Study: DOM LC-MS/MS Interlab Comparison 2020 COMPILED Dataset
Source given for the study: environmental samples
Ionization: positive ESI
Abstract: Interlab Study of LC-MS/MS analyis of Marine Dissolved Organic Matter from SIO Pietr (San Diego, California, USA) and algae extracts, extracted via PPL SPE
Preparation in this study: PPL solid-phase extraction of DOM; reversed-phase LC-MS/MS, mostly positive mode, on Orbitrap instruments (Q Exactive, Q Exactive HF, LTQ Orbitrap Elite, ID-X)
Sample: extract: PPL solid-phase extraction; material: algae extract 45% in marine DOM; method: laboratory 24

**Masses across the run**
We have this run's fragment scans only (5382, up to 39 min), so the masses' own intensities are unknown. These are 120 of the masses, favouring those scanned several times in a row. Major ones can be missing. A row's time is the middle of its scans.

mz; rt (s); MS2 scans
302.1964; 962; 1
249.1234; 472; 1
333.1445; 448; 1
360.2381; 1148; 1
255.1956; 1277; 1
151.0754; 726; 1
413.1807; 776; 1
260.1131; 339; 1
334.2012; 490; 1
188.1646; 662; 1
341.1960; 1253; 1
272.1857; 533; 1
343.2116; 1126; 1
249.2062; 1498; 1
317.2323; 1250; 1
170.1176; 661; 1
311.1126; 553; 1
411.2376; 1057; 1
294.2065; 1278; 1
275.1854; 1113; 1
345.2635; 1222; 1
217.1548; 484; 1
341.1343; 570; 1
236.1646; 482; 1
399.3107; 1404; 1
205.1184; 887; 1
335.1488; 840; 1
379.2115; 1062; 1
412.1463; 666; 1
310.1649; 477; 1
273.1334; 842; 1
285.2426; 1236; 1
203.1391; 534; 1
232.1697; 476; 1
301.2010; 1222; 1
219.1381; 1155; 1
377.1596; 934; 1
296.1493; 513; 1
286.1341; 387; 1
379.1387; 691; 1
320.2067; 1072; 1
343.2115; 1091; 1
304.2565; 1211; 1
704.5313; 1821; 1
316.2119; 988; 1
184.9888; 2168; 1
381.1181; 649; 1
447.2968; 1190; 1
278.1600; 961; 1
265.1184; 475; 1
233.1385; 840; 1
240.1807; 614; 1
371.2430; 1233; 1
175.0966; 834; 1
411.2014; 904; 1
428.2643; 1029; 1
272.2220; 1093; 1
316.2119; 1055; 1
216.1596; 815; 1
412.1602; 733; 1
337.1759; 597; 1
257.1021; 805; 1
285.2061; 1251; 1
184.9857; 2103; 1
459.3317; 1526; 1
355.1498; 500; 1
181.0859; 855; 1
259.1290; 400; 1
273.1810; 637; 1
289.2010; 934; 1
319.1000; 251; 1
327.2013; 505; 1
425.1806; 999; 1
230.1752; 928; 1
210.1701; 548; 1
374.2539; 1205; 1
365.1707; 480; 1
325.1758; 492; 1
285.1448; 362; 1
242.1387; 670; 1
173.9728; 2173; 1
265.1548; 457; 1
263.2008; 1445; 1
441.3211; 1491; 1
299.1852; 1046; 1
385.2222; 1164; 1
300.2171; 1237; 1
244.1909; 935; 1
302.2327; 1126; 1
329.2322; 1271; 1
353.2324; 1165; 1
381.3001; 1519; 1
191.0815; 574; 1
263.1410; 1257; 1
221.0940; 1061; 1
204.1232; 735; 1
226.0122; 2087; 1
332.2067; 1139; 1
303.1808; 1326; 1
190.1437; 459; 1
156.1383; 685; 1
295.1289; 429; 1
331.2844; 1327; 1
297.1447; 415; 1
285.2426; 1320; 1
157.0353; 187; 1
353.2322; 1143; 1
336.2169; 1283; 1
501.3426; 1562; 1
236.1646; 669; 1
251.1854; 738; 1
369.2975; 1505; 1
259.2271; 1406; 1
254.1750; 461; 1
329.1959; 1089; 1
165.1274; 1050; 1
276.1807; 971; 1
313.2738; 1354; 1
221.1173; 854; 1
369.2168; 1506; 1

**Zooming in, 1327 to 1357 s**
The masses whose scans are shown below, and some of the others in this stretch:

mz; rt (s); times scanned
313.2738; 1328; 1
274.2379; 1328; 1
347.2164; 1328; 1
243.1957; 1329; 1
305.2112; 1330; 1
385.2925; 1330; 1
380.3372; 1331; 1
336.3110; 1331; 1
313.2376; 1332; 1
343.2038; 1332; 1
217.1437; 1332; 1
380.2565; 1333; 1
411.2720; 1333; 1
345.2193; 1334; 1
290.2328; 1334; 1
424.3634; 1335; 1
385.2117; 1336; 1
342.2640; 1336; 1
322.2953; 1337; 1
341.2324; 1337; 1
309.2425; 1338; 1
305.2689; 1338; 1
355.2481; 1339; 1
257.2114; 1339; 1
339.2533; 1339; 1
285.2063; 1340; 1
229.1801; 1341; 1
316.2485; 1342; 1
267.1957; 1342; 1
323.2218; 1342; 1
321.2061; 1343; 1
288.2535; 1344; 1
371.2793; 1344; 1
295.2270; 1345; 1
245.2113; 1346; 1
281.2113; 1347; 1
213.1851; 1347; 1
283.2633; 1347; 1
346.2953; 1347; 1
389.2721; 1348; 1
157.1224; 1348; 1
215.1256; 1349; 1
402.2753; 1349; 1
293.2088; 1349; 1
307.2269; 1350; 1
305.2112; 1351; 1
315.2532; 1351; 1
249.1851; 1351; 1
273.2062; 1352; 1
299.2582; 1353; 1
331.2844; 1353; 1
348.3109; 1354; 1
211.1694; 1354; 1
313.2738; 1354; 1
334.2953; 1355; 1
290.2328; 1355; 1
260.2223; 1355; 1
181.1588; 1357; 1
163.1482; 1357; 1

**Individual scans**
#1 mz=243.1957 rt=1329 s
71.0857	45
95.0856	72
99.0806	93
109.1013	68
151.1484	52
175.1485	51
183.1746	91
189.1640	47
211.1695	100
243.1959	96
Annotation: Composition C14H27O3+; not identified further.
Peak assignments:
243.1959 = C14H27O3+ precursor
211.1695 = C13H23O2+ (loss of CH4O)
189.1640 = C14H21+ (loss of 3 H2O)
183.1746 = C12H23O+ (loss of C2H4O2)
175.1485 = C13H19+
151.1484 = C11H19+ (loss of C3H8O3)
109.1013 = C8H13+ (loss of C6H14O3)
99.0806 = C6H11O+ (loss of C8H16O2)
95.0856 = C7H11+ (loss of C7H16O3)
71.0857 = C5H11+ (loss of C9H16O3)

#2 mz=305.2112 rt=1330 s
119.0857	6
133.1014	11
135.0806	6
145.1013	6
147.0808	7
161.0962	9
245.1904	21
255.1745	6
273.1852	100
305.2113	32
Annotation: Composition C19H29O3+; not identified further.
Peak assignments:
305.2113 = C19H29O3+ precursor
273.1852 = C18H25O2+ (loss of CH4O)
255.1745 = C18H23O+
245.1904 = C17H25O+ (loss of C2H4O2)
161.0962 = C11H13O+ (loss of C8H16O2)
147.0808 = C10H11O+ (loss of C9H18O2)
145.1013 = C11H13+ (loss of C8H16O3)
135.0806 = C9H11O+ (loss of C10H18O2)
133.1014 = C10H13+ (loss of C9H16O3)
119.0857 = C9H11+ (loss of C10H18O3)

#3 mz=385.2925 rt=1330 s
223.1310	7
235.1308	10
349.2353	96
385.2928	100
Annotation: Composition C20H42NaO5+; not identified further. This ion alone may not settle the call.

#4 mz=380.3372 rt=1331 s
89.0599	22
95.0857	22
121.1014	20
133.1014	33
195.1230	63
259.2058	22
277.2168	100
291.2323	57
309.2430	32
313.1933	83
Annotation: Composition C20H46NO5+; not identified further. Class: Organooxygen compounds. This scan alone may not settle the call.
Peak assignments:
195.1230 = C8H19O5+ (loss of C12H27N)
133.1014 = C10H13+
121.1014 = C9H13+
95.0857 = C7H11+

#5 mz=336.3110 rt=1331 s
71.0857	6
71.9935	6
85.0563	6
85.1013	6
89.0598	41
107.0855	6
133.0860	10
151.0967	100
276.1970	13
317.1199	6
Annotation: [M+NH4]+ of C18H38O4; probably Triethylene Glycol Monododecyl Ether, CCCCCCCCCCCCOCCOCCOCCO or a near isomer. Class: Organooxygen compounds.
Structure candidates for C18H38O4 [M+NH4]+, most likely first:
Triethylene Glycol Monododecyl Ether, CCCCCCCCCCCCOCCOCCOCCO: 0.34
2-[2-[2-(10-methylundecoxy)ethoxy]ethoxy]ethanol, CC(C)CCCCCCCCCOCCOCCOCCO: 0.06
2-[2-[2-(3-methylundecoxy)ethoxy]ethoxy]ethanol, CCCCCCCCC(C)CCOCCOCCOCCO: 0.05
2-[2-[2-(9-methylundecoxy)ethoxy]ethoxy]ethanol, CCC(C)CCCCCCCCOCCOCCOCCO: 0.04
2-[2-[2-(5-methylundecoxy)ethoxy]ethoxy]ethanol, CCCCCCC(C)CCCCOCCOCCOCCO: 0.03
not listed: 0.48
Peak assignments:
151.0967 = C6H15O4+ (loss of C12H27N)
107.0855 = C8H11+
85.1013 = C6H13+
71.0857 = C5H11+

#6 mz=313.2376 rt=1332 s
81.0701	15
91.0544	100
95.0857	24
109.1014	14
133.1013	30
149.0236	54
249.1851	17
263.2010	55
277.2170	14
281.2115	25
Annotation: Tentatively the lipid FA 17:2;O2 methyl ester (C18H32O4, [M+H]+).
Peak assignments:
281.2115 = C17H29O3+ (loss of CH4O)
277.2170 = C18H29O2+ (loss of 2 H2O)
263.2010 = C17H27O2+
249.1851 = C16H25O2+
133.1013 = C10H13+
109.1014 = C8H13+
95.0857 = C7H11+
91.0544 = C7H7+
81.0701 = C6H9+

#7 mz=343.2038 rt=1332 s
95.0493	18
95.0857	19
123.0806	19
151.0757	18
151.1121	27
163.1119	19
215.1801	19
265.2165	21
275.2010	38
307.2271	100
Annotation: Neutral losses: HCl to 307.2271. Low-mass fragments fit 163.1119 C11H15O+, 151.1121 C10H15O+, 151.0757 C9H11O2+, 123.0806 C8H11O+, 95.0857 C7H11+, 95.0493 C6H7O+.

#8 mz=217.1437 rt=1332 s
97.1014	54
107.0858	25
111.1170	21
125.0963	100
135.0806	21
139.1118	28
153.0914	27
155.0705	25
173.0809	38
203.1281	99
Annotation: Likely formula C11H20O4 ([M+H]+, ion C11H21O4+).
Peak assignments:
203.1281 = C10H19O4+ (loss of CH2)
173.0809 = C8H13O4+ (loss of C3H8)
155.0705 = C8H11O3+
153.0914 = C9H13O2+
139.1118 = C9H15O+ (loss of C2H6O3)
135.0806 = C9H11O+
125.0963 = C8H13O+ (loss of C3H8O3)
111.1170 = C8H15+ (loss of C3H6O4)
107.0858 = C8H11+
97.1014 = C7H13+ (loss of C4H8O4)

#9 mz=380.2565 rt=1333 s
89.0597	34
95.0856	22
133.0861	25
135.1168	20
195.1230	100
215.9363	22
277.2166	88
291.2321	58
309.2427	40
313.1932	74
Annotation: Low-mass fragments fit 135.1168 C10H15+, 133.0861 C6H13O3+, 95.0856 C7H11+, 89.0597 C4H9O2+. Commonly read as 133.0861 (polyethylene glycol unit), 89.0597 (polyethylene glycol unit), though other structures fit. Candidate ion formulas, none certain: C18H39NO5P+ 0.46.

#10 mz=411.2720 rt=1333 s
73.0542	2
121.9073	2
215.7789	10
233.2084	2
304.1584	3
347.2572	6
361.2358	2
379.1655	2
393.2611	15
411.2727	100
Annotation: Neutral losses: H2O to 393.2611, CH2O2 + H2O to 347.2572.

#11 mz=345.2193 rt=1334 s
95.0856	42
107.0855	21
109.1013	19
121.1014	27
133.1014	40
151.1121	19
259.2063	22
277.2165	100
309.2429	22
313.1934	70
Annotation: Neutral losses: CH4O to 313.1934, HCl to 309.2429. Low-mass fragments fit 151.1121 C10H15O+, 133.1014 C10H13+, 121.1014 C9H13+, 109.1013 C8H13+, 107.0855 C8H11+, 95.0856 C7H11+. Candidate ion formulas, none certain: C18H34O4P+ 0.17; C20H34KO2+ 0.12. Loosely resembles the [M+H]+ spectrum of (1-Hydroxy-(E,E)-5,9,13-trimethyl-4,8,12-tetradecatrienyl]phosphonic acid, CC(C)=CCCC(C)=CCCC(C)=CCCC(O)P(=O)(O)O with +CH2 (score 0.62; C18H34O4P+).

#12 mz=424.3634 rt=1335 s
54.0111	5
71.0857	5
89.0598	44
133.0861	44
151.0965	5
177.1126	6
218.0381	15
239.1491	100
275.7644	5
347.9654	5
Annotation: [M+NH4]+ of C22H46O6; probably Laureth-5, CCCCCCCCCCCCOCCOCCOCCOCCOCCO or a near isomer. Class: Organooxygen compounds.
Structure candidates for C22H46O6 [M+NH4]+, most likely first:
Laureth-5, CCCCCCCCCCCCOCCOCCOCCOCCOCCO: 0.47
CCCCCCCCCCC(C)OCCOCCOCCOCCOCCO: 0.17
CCCCCCCCCC(CC)OCCOCCOCCOCCOCCO: 0.09
CCCCCCCC(CCCC)OCCOCCOCCOCCOCCO: 0.04
not listed: 0.23
Peak assignments:
239.1491 = C10H23O6+ (loss of C12H27N)
151.0965 = C6H15O4+
71.0857 = C5H11+

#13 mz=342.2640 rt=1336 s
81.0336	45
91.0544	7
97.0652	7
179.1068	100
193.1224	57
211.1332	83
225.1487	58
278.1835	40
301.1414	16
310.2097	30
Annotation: Candidate ion formulas, none certain: C19H36NO4+ 0.51. Assuming C19H36NO4+: fragment formulas: 225.1487 C13H21O3+, 211.1332 C12H19O3+, 179.1068 C11H15O2+, 97.0652 C6H9O+, 91.0544 C7H7+, 81.0336 C5H5O+.

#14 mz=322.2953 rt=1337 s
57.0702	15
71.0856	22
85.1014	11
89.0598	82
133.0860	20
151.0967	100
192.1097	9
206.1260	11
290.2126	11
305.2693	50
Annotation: [M+NH4]+ of C17H36O4; probably 2-[2-(2-undecoxyethoxy)ethoxy]ethanol, CCCCCCCCCCCOCCOCCOCCO or a near isomer. Class: Organooxygen compounds.
Peak assignments:
305.2693 = C17H37O4+ (loss of NH3)
151.0967 = C6H15O4+ (loss of C11H25N)
85.1014 = C6H13+
71.0856 = C5H11+
57.0702 = C4H9+

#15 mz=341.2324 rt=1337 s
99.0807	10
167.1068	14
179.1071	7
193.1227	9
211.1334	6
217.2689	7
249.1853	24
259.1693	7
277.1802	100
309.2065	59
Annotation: Likely formula C19H32O5 ([M+H]+, ion C19H33O5+).
Peak assignments:
309.2065 = C18H29O4+ (loss of CH4O)
277.1802 = C17H25O3+
259.1693 = C17H23O2+
249.1853 = C16H25O2+ (loss of C3H8O3)
211.1334 = C12H19O3+ (loss of C7H14O2)
193.1227 = C12H17O2+ (loss of C7H16O3)
179.1071 = C11H15O2+ (loss of C8H18O3)
167.1068 = C10H15O2+ (loss of C9H18O3)
99.0807 = C6H11O+

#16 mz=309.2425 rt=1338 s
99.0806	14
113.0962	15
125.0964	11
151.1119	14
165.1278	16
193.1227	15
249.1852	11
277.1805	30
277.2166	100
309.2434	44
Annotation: Composition C19H33O3+; not identified further.
Peak assignments:
309.2434 = C19H33O3+ precursor
277.2166 = C18H29O2+ (loss of CH4O)
249.1852 = C16H25O2+ (loss of C3H8O)
193.1227 = C12H17O2+ (loss of C7H16O)
165.1278 = C11H17O+ (loss of C8H16O2)
151.1119 = C10H15O+ (loss of C9H18O2)
125.0964 = C8H13O+ (loss of C11H20O2)
113.0962 = C7H13O+ (loss of C12H20O2)
99.0806 = C6H11O+

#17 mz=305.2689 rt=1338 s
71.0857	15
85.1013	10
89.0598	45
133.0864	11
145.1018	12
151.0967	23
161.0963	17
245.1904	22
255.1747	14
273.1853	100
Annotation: Comes out with scan 14, and together they fit one molecule, C17H36O4, as [M+NH4]+ there and [M+H]+ here. From this scan alone: Low-mass fragments fit 151.0967 C6H15O4+, 133.0864 C6H13O3+, 89.0598 C4H9O2+, 85.1013 C6H13+, 71.0857 C5H11+. Commonly read as 89.0598 (polyethylene glycol unit), though other structures fit.

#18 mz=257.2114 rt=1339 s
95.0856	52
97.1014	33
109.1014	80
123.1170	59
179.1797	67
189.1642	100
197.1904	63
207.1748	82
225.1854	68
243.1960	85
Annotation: Composition C15H29O3+; not identified further.
Peak assignments:
243.1960 = C14H27O3+ (loss of CH2)
225.1854 = C14H25O2+ (loss of CH4O)
207.1748 = C14H23O+
197.1904 = C13H25O+ (loss of C2H4O2)
189.1642 = C14H21+
179.1797 = C13H23+ (loss of C2H6O3)
123.1170 = C9H15+ (loss of C6H14O3)
109.1014 = C8H13+ (loss of C7H16O3)
97.1014 = C7H13+ (loss of C8H16O3)
95.0856 = C7H11+ (loss of C8H18O3)

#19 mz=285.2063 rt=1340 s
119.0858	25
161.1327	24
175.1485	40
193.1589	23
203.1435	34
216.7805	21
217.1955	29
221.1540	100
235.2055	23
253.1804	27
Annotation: Likely formula C16H28O4 ([M+H]+, ion C16H29O4+).
Peak assignments:
253.1804 = C15H25O3+ (loss of CH4O)
221.1540 = C14H21O2+
203.1435 = C14H19O+
193.1589 = C13H21O+ (loss of C3H8O3)
175.1485 = C13H19+
119.0858 = C9H11+

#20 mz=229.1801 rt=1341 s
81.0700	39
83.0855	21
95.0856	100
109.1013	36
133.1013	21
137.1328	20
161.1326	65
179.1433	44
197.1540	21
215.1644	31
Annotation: Likely formula C13H24O3 ([M+H]+, ion C13H25O3+).
Peak assignments:
215.1644 = C12H23O3+ (loss of CH2)
197.1540 = C12H21O2+ (loss of CH4O)
179.1433 = C12H19O+
161.1326 = C12H17+
137.1328 = C10H17+ (loss of C3H8O3)
133.1013 = C10H13+
109.1013 = C8H13+ (loss of C5H12O3)
95.0856 = C7H11+ (loss of C6H14O3)
83.0855 = C6H11+ (loss of C7H14O3)
81.0700 = C6H9+ (loss of C7H16O3)

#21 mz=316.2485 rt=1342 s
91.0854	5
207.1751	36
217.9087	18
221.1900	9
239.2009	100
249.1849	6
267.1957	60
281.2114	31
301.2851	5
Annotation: Composition C17H34NO4+; not identified further.
Peak assignments:
281.2114 = C17H29O3+ (loss of H2O + NH3)
267.1957 = C16H27O3+
249.1849 = C16H25O2+
239.2009 = C15H27O2+ (loss of C2H7NO2)
221.1900 = C15H25O+
207.1751 = C14H23O+

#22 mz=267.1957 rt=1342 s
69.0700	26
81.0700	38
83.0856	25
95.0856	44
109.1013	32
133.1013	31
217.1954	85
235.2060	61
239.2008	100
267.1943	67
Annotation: Composition C16H27O3+; not identified further. This ion alone may not settle the call.
Peak assignments:
267.1943 = C16H27O3+ precursor
239.2008 = C15H27O2+ (loss of CO)
133.1013 = C10H13+ (loss of C6H14O3)
109.1013 = C8H13+ (loss of C8H14O3)
95.0856 = C7H11+ (loss of C9H16O3)
83.0856 = C6H11+ (loss of C10H16O3)
81.0700 = C6H9+ (loss of C10H18O3)
69.0700 = C5H9+ (loss of C11H18O3)

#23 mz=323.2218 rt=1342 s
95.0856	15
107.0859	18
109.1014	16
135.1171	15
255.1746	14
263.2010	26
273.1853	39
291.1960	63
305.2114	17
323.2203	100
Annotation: Composition C19H31O4+; not identified further.
Peak assignments:
323.2203 = C19H31O4+ precursor
305.2114 = C19H29O3+ (loss of H2O)
291.1960 = C18H27O3+ (loss of CH4O)
273.1853 = C18H25O2+
263.2010 = C17H27O2+ (loss of C2H4O2)
255.1746 = C18H23O+
135.1171 = C10H15+ (loss of C9H16O4)
109.1014 = C8H13+
107.0859 = C8H11+
95.0856 = C7H11+

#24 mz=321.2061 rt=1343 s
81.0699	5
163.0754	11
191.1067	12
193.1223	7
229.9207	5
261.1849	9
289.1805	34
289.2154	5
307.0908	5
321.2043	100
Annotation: Neutral losses: CH4O to 289.1805, C2H4O2 to 261.1849. Candidate ion formulas, none certain: C19H29O4+ 0.74. If right, neutral C19H28O4, [M+H]+. Assuming C19H29O4+: assigned product ions: 289.1805 C18H25O3+, 261.1849 C17H25O2+, 193.1223 C12H17O2+, 191.1067 C12H15O2+, 163.0754 C10H11O2+, 81.0699 C6H9+.

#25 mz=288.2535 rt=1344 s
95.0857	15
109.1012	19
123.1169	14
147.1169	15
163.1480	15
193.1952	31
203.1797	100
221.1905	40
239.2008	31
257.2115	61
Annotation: Composition C16H34NO3+; not identified further.
Peak assignments:
257.2115 = C15H29O3+ (loss of CH5N)
239.2008 = C15H27O2+
221.1905 = C15H25O+
203.1797 = C15H23+
193.1952 = C14H25+
147.1169 = C11H15+
123.1169 = C9H15+
109.1012 = C8H13+
95.0857 = C7H11+

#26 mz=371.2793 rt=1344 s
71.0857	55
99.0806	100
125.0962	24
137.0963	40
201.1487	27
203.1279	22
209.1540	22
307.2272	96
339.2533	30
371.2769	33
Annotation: Likely formula C21H38O5 ([M+H]+, ion C21H39O5+). Class: Fatty Acyls.
Peak assignments:
371.2769 = C21H39O5+ precursor
339.2533 = C20H35O4+ (loss of CH4O)
307.2272 = C19H31O3+
209.1540 = C13H21O2+ (loss of C8H18O3)
203.1279 = C10H19O4+ (loss of C11H20O)
201.1487 = C11H21O3+ (loss of C10H18O2)
137.0963 = C9H13O+
125.0962 = C8H13O+
99.0806 = C6H11O+
71.0857 = C5H11+

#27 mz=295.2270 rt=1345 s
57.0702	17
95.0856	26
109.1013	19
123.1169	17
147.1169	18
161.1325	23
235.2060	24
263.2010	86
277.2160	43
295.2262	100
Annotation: Composition C18H31O3+; not identified further.
Peak assignments:
295.2262 = C18H31O3+ precursor
277.2160 = C18H29O2+ (loss of H2O)
263.2010 = C17H27O2+ (loss of CH4O)
235.2060 = C16H27O+ (loss of C2H4O2)
161.1325 = C12H17+ (loss of C6H14O3)
147.1169 = C11H15+ (loss of C7H16O3)
123.1169 = C9H15+ (loss of C9H16O3)
109.1013 = C8H13+ (loss of C10H18O3)
95.0856 = C7H11+
57.0702 = C4H9+

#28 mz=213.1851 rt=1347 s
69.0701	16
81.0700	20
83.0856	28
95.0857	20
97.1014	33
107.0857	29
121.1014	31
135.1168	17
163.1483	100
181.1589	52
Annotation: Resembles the [M+H-H2O]+ spectrum of 12-Hydroxy lauric acid (O=C(O)CCCCCCCCCCCO, m/z 199.1693); the precursor differs by +CH2. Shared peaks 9, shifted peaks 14. Ion formula C13H25O2+. Most simply one more CH2 (methylated form or homolog), position undetermined. The formula is firmer than the structure.
Peak assignments:
181.1589 = C12H21O+ (loss of CH4O)
163.1483 = C12H19+
135.1168 = C10H15+
107.0857 = C8H11+
97.1014 = C7H13+ (loss of C6H12O2)
95.0857 = C7H11+ (loss of C6H14O2)
83.0856 = C6H11+ (loss of C7H14O2)
81.0700 = C6H9+ (loss of C7H16O2)
69.0701 = C5H9+ (loss of C8H16O2)

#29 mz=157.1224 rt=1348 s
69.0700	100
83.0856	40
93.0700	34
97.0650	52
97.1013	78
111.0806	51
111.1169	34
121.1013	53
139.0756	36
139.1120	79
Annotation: Likely formula C9H16O2 ([M+H]+, ion C9H17O2+). Class: Lactones.
Structure candidates for C9H16O2 [M+H]+, most likely first:
Delta-nonalactone, CCCCC1CCCC(=O)O1: 0.10
Allyl hexanoate, C=CCOC(=O)CCCCC: 0.08
Hept-trans-2-en-1-yl acetate, CCCCC=CCOC(C)=O: 0.06
8-ethyloxocan-2-one, CCC1CCCCCC(=O)O1: 0.06
-Nonanolactone, CCCCCC1CCC(=O)O1: 0.05
not listed: 0.65
Peak assignments:
139.1120 = C9H15O+ (loss of H2O)
121.1013 = C9H13+ (loss of 2 H2O)
111.1169 = C8H15+ (loss of CH2O2)
111.0806 = C7H11O+ (loss of C2H6O)
97.1013 = C7H13+ (loss of C2H4O2)
97.0650 = C6H9O+ (loss of C3H8O)
93.0700 = C7H9+
83.0856 = C6H11+ (loss of C3H6O2)
69.0700 = C5H9+ (loss of C4H8O2)

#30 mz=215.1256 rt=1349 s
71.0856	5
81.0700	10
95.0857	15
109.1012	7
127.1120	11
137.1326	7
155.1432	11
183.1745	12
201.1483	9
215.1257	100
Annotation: Low-mass fragments fit 71.0856 C5H11+.

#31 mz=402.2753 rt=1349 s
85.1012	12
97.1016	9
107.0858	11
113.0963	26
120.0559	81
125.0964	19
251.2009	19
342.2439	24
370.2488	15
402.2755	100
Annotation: Tentative composition C23H36N3O3+.
Peak assignments:
402.2755 = C23H36N3O3+ precursor
370.2488 = C22H32N3O2+ (loss of CH4O)
342.2439 = C22H32NO2+ (loss of CH4N2O)
251.2009 = C16H27O2+ (loss of C7H9N3O)
125.0964 = C8H13O+
120.0559 = C6H6N3+
113.0963 = C7H13O+
107.0858 = C8H11+
97.1016 = C7H13+
85.1012 = C6H13+

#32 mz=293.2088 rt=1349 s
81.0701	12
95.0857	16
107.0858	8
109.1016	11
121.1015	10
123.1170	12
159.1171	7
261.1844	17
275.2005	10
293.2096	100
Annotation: Likely formula C16H30O3 ([M+Na]+, ion C16H30NaO3+). This ion alone may not settle the call.
Peak assignments:
293.2096 = C16H30NaO3+ precursor
159.1171 = C12H15+
123.1170 = C9H15+ (loss of C7H15NaO3)
121.1015 = C9H13+
109.1016 = C8H13+ (loss of C8H17NaO3)
107.0858 = C8H11+
95.0857 = C7H11+ (loss of C9H19NaO3)
81.0701 = C6H9+

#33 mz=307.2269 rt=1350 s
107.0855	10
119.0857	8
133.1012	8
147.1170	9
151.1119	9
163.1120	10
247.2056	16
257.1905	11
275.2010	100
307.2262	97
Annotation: Likely formula C19H30O3 ([M+H]+, ion C19H31O3+).
Peak assignments:
307.2262 = C19H31O3+ precursor
275.2010 = C18H27O2+ (loss of CH4O)
257.1905 = C18H25O+
247.2056 = C17H27O+ (loss of C2H4O2)
163.1120 = C11H15O+ (loss of C8H16O2)
151.1119 = C10H15O+ (loss of C9H16O2)
147.1170 = C11H15+ (loss of C8H16O3)
133.1012 = C10H13+ (loss of C9H18O3)
119.0857 = C9H11+ (loss of C10H20O3)
107.0855 = C8H11+

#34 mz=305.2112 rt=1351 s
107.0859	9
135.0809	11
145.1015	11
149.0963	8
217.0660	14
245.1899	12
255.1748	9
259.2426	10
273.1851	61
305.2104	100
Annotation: Composition C19H29O3+; not identified further.
Peak assignments:
305.2104 = C19H29O3+ precursor
273.1851 = C18H25O2+ (loss of CH4O)
255.1748 = C18H23O+
245.1899 = C17H25O+ (loss of C2H4O2)
149.0963 = C10H13O+ (loss of C9H16O2)
145.1015 = C11H13+ (loss of C8H16O3)
135.0809 = C9H11O+ (loss of C10H18O2)
107.0859 = C8H11+ (loss of C11H18O3)

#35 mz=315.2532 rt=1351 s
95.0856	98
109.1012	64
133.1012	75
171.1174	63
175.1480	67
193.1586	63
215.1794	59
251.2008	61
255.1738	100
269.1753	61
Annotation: Tentative composition C18H35O4+.
Peak assignments:
251.2008 = C16H27O2+
215.1794 = C16H23+
171.1174 = C13H15+
133.1012 = C10H13+
109.1012 = C8H13+
95.0856 = C7H11+

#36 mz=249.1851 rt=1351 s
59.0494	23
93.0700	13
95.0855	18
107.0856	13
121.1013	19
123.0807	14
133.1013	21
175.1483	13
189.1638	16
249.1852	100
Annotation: Composition C16H25O2+; not identified further.
Peak assignments:
249.1852 = C16H25O2+ precursor
189.1638 = C14H21+ (loss of C2H4O2)
175.1483 = C13H19+ (loss of C3H6O2)
133.1013 = C10H13+ (loss of C6H12O2)
123.0807 = C8H11O+ (loss of C8H14O)
121.1013 = C9H13+ (loss of C7H12O2)
107.0856 = C8H11+ (loss of C8H14O2)
95.0855 = C7H11+ (loss of C9H14O2)
93.0700 = C7H9+ (loss of C9H16O2)
59.0494 = C3H7O+ (loss of C13H18O)

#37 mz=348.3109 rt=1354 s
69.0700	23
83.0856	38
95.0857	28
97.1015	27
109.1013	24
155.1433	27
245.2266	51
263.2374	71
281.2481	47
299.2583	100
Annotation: Likely formula C19H38O4 ([M+NH4]+, ion C19H42NO4+). Class: Fatty Acyls.
Structure candidates for C19H38O4 [M+NH4]+, most likely first:
10-hydroxy-9-methoxyoctadecanoic acid, CCCCCCCCC(O)C(CCCCCCCC(=O)O)OC: 0.10
9-hydroxy-10-methoxyoctadecanoic acid, CCCCCCCCC(OC)C(O)CCCCCCCC(=O)O: 0.06
not listed: 0.84
Peak assignments:
299.2583 = C18H35O3+
281.2481 = C18H33O2+
263.2374 = C18H31O+
245.2266 = C18H29+
155.1433 = C10H19O+
109.1013 = C8H13+
97.1015 = C7H13+
95.0857 = C7H11+
83.0856 = C6H11+
69.0700 = C5H9+

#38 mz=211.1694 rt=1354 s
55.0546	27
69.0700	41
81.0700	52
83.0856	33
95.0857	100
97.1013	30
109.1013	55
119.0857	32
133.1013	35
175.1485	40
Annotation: Probably FA 13:1;O, C13H24O3, as [M+H-H2O]+.
Peak assignments:
175.1485 = C13H19+ (loss of 2 H2O)
133.1013 = C10H13+
109.1013 = C8H13+ (loss of C5H10O2)
97.1013 = C7H13+ (loss of C6H10O2)
95.0857 = C7H11+ (loss of C6H12O2)
83.0856 = C6H11+ (loss of C7H12O2)
81.0700 = C6H9+ (loss of C7H14O2)
69.0700 = C5H9+ (loss of C8H14O2)
55.0546 = C4H7+ (loss of C9H16O2)

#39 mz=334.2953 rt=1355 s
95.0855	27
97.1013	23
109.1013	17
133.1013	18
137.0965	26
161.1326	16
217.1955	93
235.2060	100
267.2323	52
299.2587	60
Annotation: [M+NH4]+ of C18H36O4; a weak lead is methyl 10-hydroxy-9-methoxyhexadecanoate, CCCCCCC(O)C(CCCCCCCC(=O)OC)OC or something close to it. Class: Fatty Acyls.
Structure candidates for C18H36O4 [M+NH4]+, most likely first:
methyl 10-hydroxy-9-methoxyhexadecanoate, CCCCCCC(O)C(CCCCCCCC(=O)OC)OC: 0.27
not listed: 0.73
Peak assignments:
299.2587 = C18H35O3+ (loss of H2O + NH3)
267.2323 = C17H31O2+
235.2060 = C16H27O+
217.1955 = C16H25+
161.1326 = C12H17+
137.0965 = C9H13O+
133.1013 = C10H13+
109.1013 = C8H13+
97.1013 = C7H13+
95.0855 = C7H11+

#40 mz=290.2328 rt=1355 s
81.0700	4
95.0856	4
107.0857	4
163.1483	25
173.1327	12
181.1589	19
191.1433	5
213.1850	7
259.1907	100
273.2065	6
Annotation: [M+NH4]+ of C15H28O4; a weak lead is Dimethyl brassylate, COC(=O)CCCCCCCCCCCC(=O)OC or something close to it. Class: Fatty Acyls.
Structure candidates for C15H28O4 [M+NH4]+, most likely first:
Dimethyl brassylate, COC(=O)CCCCCCCCCCCC(=O)OC: 0.27
not listed: 0.73
Peak assignments:
273.2065 = C15H29O4+ (loss of NH3)
259.1907 = C14H27O4+ (loss of CH5N)
213.1850 = C13H25O2+ (loss of C2H7NO2)
191.1433 = C13H19O+
181.1589 = C12H21O+
173.1327 = C13H17+
163.1483 = C12H19+
107.0857 = C8H11+
95.0856 = C7H11+
81.0700 = C6H9+

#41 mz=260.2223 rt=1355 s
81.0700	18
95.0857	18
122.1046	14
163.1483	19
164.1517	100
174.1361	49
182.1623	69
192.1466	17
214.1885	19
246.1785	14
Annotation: Likely formula C14H26O3 ([M+NH4]+, ion C14H30NO3+). Some main peaks are unassigned, so the spectrum may be mixed.

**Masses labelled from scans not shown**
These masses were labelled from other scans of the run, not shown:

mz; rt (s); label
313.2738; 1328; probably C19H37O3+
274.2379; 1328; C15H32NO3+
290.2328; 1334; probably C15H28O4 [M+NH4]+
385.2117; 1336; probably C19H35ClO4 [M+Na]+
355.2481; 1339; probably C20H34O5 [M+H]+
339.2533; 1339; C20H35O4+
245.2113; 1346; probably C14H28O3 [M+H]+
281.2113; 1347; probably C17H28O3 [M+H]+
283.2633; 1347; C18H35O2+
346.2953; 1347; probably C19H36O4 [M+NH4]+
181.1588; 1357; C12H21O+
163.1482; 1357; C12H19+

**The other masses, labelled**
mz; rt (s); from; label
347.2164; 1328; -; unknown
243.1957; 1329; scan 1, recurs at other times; C14H27O3+ (perhaps background, or a peak's tail)
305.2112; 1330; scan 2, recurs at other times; C19H29O3+ (perhaps background, or a peak's tail)
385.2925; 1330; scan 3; probably C20H42NaO5+
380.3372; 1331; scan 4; probably C20H46NO5+
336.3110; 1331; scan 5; likely Triethylene Glycol Monododecyl Ether or an isomer, C18H38O4 [M+NH4]+, usually a lab contaminant
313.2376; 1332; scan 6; tentatively FA 17:2;O2 methyl ester, C18H32O4 [M+H]+
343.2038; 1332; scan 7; unknown
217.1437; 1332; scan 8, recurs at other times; probably C11H20O4 [M+H]+ (perhaps background, or a peak's tail)
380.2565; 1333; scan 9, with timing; probably [M+NH4]+ of the molecule that gives 385.2117 (C19H35ClO4)
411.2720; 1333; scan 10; unknown
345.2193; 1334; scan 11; unknown
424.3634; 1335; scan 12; likely Laureth-5 or an isomer, C22H46O6 [M+NH4]+, usually a lab contaminant
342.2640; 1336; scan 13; unknown
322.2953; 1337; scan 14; likely 2-[2-(2-undecoxyethoxy)ethoxy]ethanol or an isomer, C17H36O4 [M+NH4]+, usually a lab contaminant
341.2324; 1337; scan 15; probably C19H32O5 [M+H]+
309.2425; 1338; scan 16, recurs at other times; C19H33O3+ (perhaps background, or a peak's tail)
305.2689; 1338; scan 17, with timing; probably [M+H]+ of the molecule that gives 322.2953 (likely 2-[2-(2-undecoxyethoxy)ethoxy]ethanol or an isomer), usually a lab contaminant
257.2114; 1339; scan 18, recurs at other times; C15H29O3+ (perhaps background, or a peak's tail)
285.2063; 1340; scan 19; probably C16H28O4 [M+H]+
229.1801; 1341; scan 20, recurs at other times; probably C13H24O3 [M+H]+ (perhaps background, or a peak's tail)
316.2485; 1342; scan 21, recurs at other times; C17H34NO4+ (perhaps background, or a peak's tail)
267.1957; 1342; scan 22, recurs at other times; probably C16H27O3+ (perhaps background, or a peak's tail)
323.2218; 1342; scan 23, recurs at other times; C19H31O4+ (perhaps background, or a peak's tail)
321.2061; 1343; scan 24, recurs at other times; unknown (perhaps background, or a peak's tail)
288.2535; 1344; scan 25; C16H34NO3+
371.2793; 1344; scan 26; probably C21H38O5 [M+H]+
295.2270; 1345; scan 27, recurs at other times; C18H31O3+ (perhaps background, or a peak's tail)
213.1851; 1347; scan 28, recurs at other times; C13H25O2+ (perhaps background, or a peak's tail)
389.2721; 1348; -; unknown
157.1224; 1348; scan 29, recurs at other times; probably C9H16O2 [M+H]+ (perhaps background, or a peak's tail)
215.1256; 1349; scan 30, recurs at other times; unknown (perhaps background, or a peak's tail)
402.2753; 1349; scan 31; tentatively C23H36N3O3+
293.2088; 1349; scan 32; probably C16H30O3 [M+Na]+
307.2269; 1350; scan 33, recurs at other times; probably C19H30O3 [M+H]+ (perhaps background, or a peak's tail)
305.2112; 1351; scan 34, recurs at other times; C19H29O3+ (perhaps background, or a peak's tail)
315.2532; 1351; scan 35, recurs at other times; tentatively C18H35O4+ (perhaps background, or a peak's tail)
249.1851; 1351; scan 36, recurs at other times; C16H25O2+ (perhaps background, or a peak's tail)
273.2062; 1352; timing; probably [M+H]+ of the molecule that gives 290.2328 (tentatively Dimethyl brassylate or an isomer)
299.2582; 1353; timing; probably [M+H-H2O]+ of the molecule that gives 334.2953 (tentatively methyl 10-hydroxy-9-methoxyhexadecanoate or an isomer)
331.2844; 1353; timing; probably [M+H]+ of the molecule that gives 348.3109 (C19H38O4)
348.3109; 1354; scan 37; probably C19H38O4 [M+NH4]+
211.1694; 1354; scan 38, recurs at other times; likely FA 13:1;O, C13H24O3 [M+H-H2O]+ (perhaps background, or a peak's tail)
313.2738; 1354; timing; probably [M+H-H2O]+ of the molecule that gives 348.3109 (C19H38O4)
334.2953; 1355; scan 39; tentatively methyl 10-hydroxy-9-methoxyhexadecanoate or an isomer, C18H36O4 [M+NH4]+
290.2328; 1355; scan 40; tentatively Dimethyl brassylate or an isomer, C15H28O4 [M+NH4]+
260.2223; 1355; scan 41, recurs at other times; probably C14H26O3 [M+NH4]+ (the spectrum may be mixed) (perhaps background, or a peak's tail)

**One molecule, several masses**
- At 1336 s, 2 masses probably come from one molecule, C19H35ClO4: 385.2117 [M+Na]+ and 380.2565 [M+NH4]+.
- At 1337 s, 2 masses probably come from one molecule, likely 2-[2-(2-undecoxyethoxy)ethoxy]ethanol or an isomer (C17H36O4), usually a lab contaminant: 322.2953 [M+NH4]+ and 305.2689 [M+H]+.
- At 1354 s, 3 masses probably come from one molecule, C19H38O4: 348.3109 [M+NH4]+, 331.2844 [M+H]+ and 313.2738 [M+H-H2O]+.
- At 1355 s, 2 masses probably come from one molecule, tentatively methyl 10-hydroxy-9-methoxyhexadecanoate or an isomer (C18H36O4): 334.2953 [M+NH4]+ and 299.2582 [M+H-H2O]+.
- At 1355 s, 2 masses probably come from one molecule, tentatively Dimethyl brassylate or an isomer (C15H28O4): 290.2328 [M+NH4]+ and 273.2062 [M+H]+.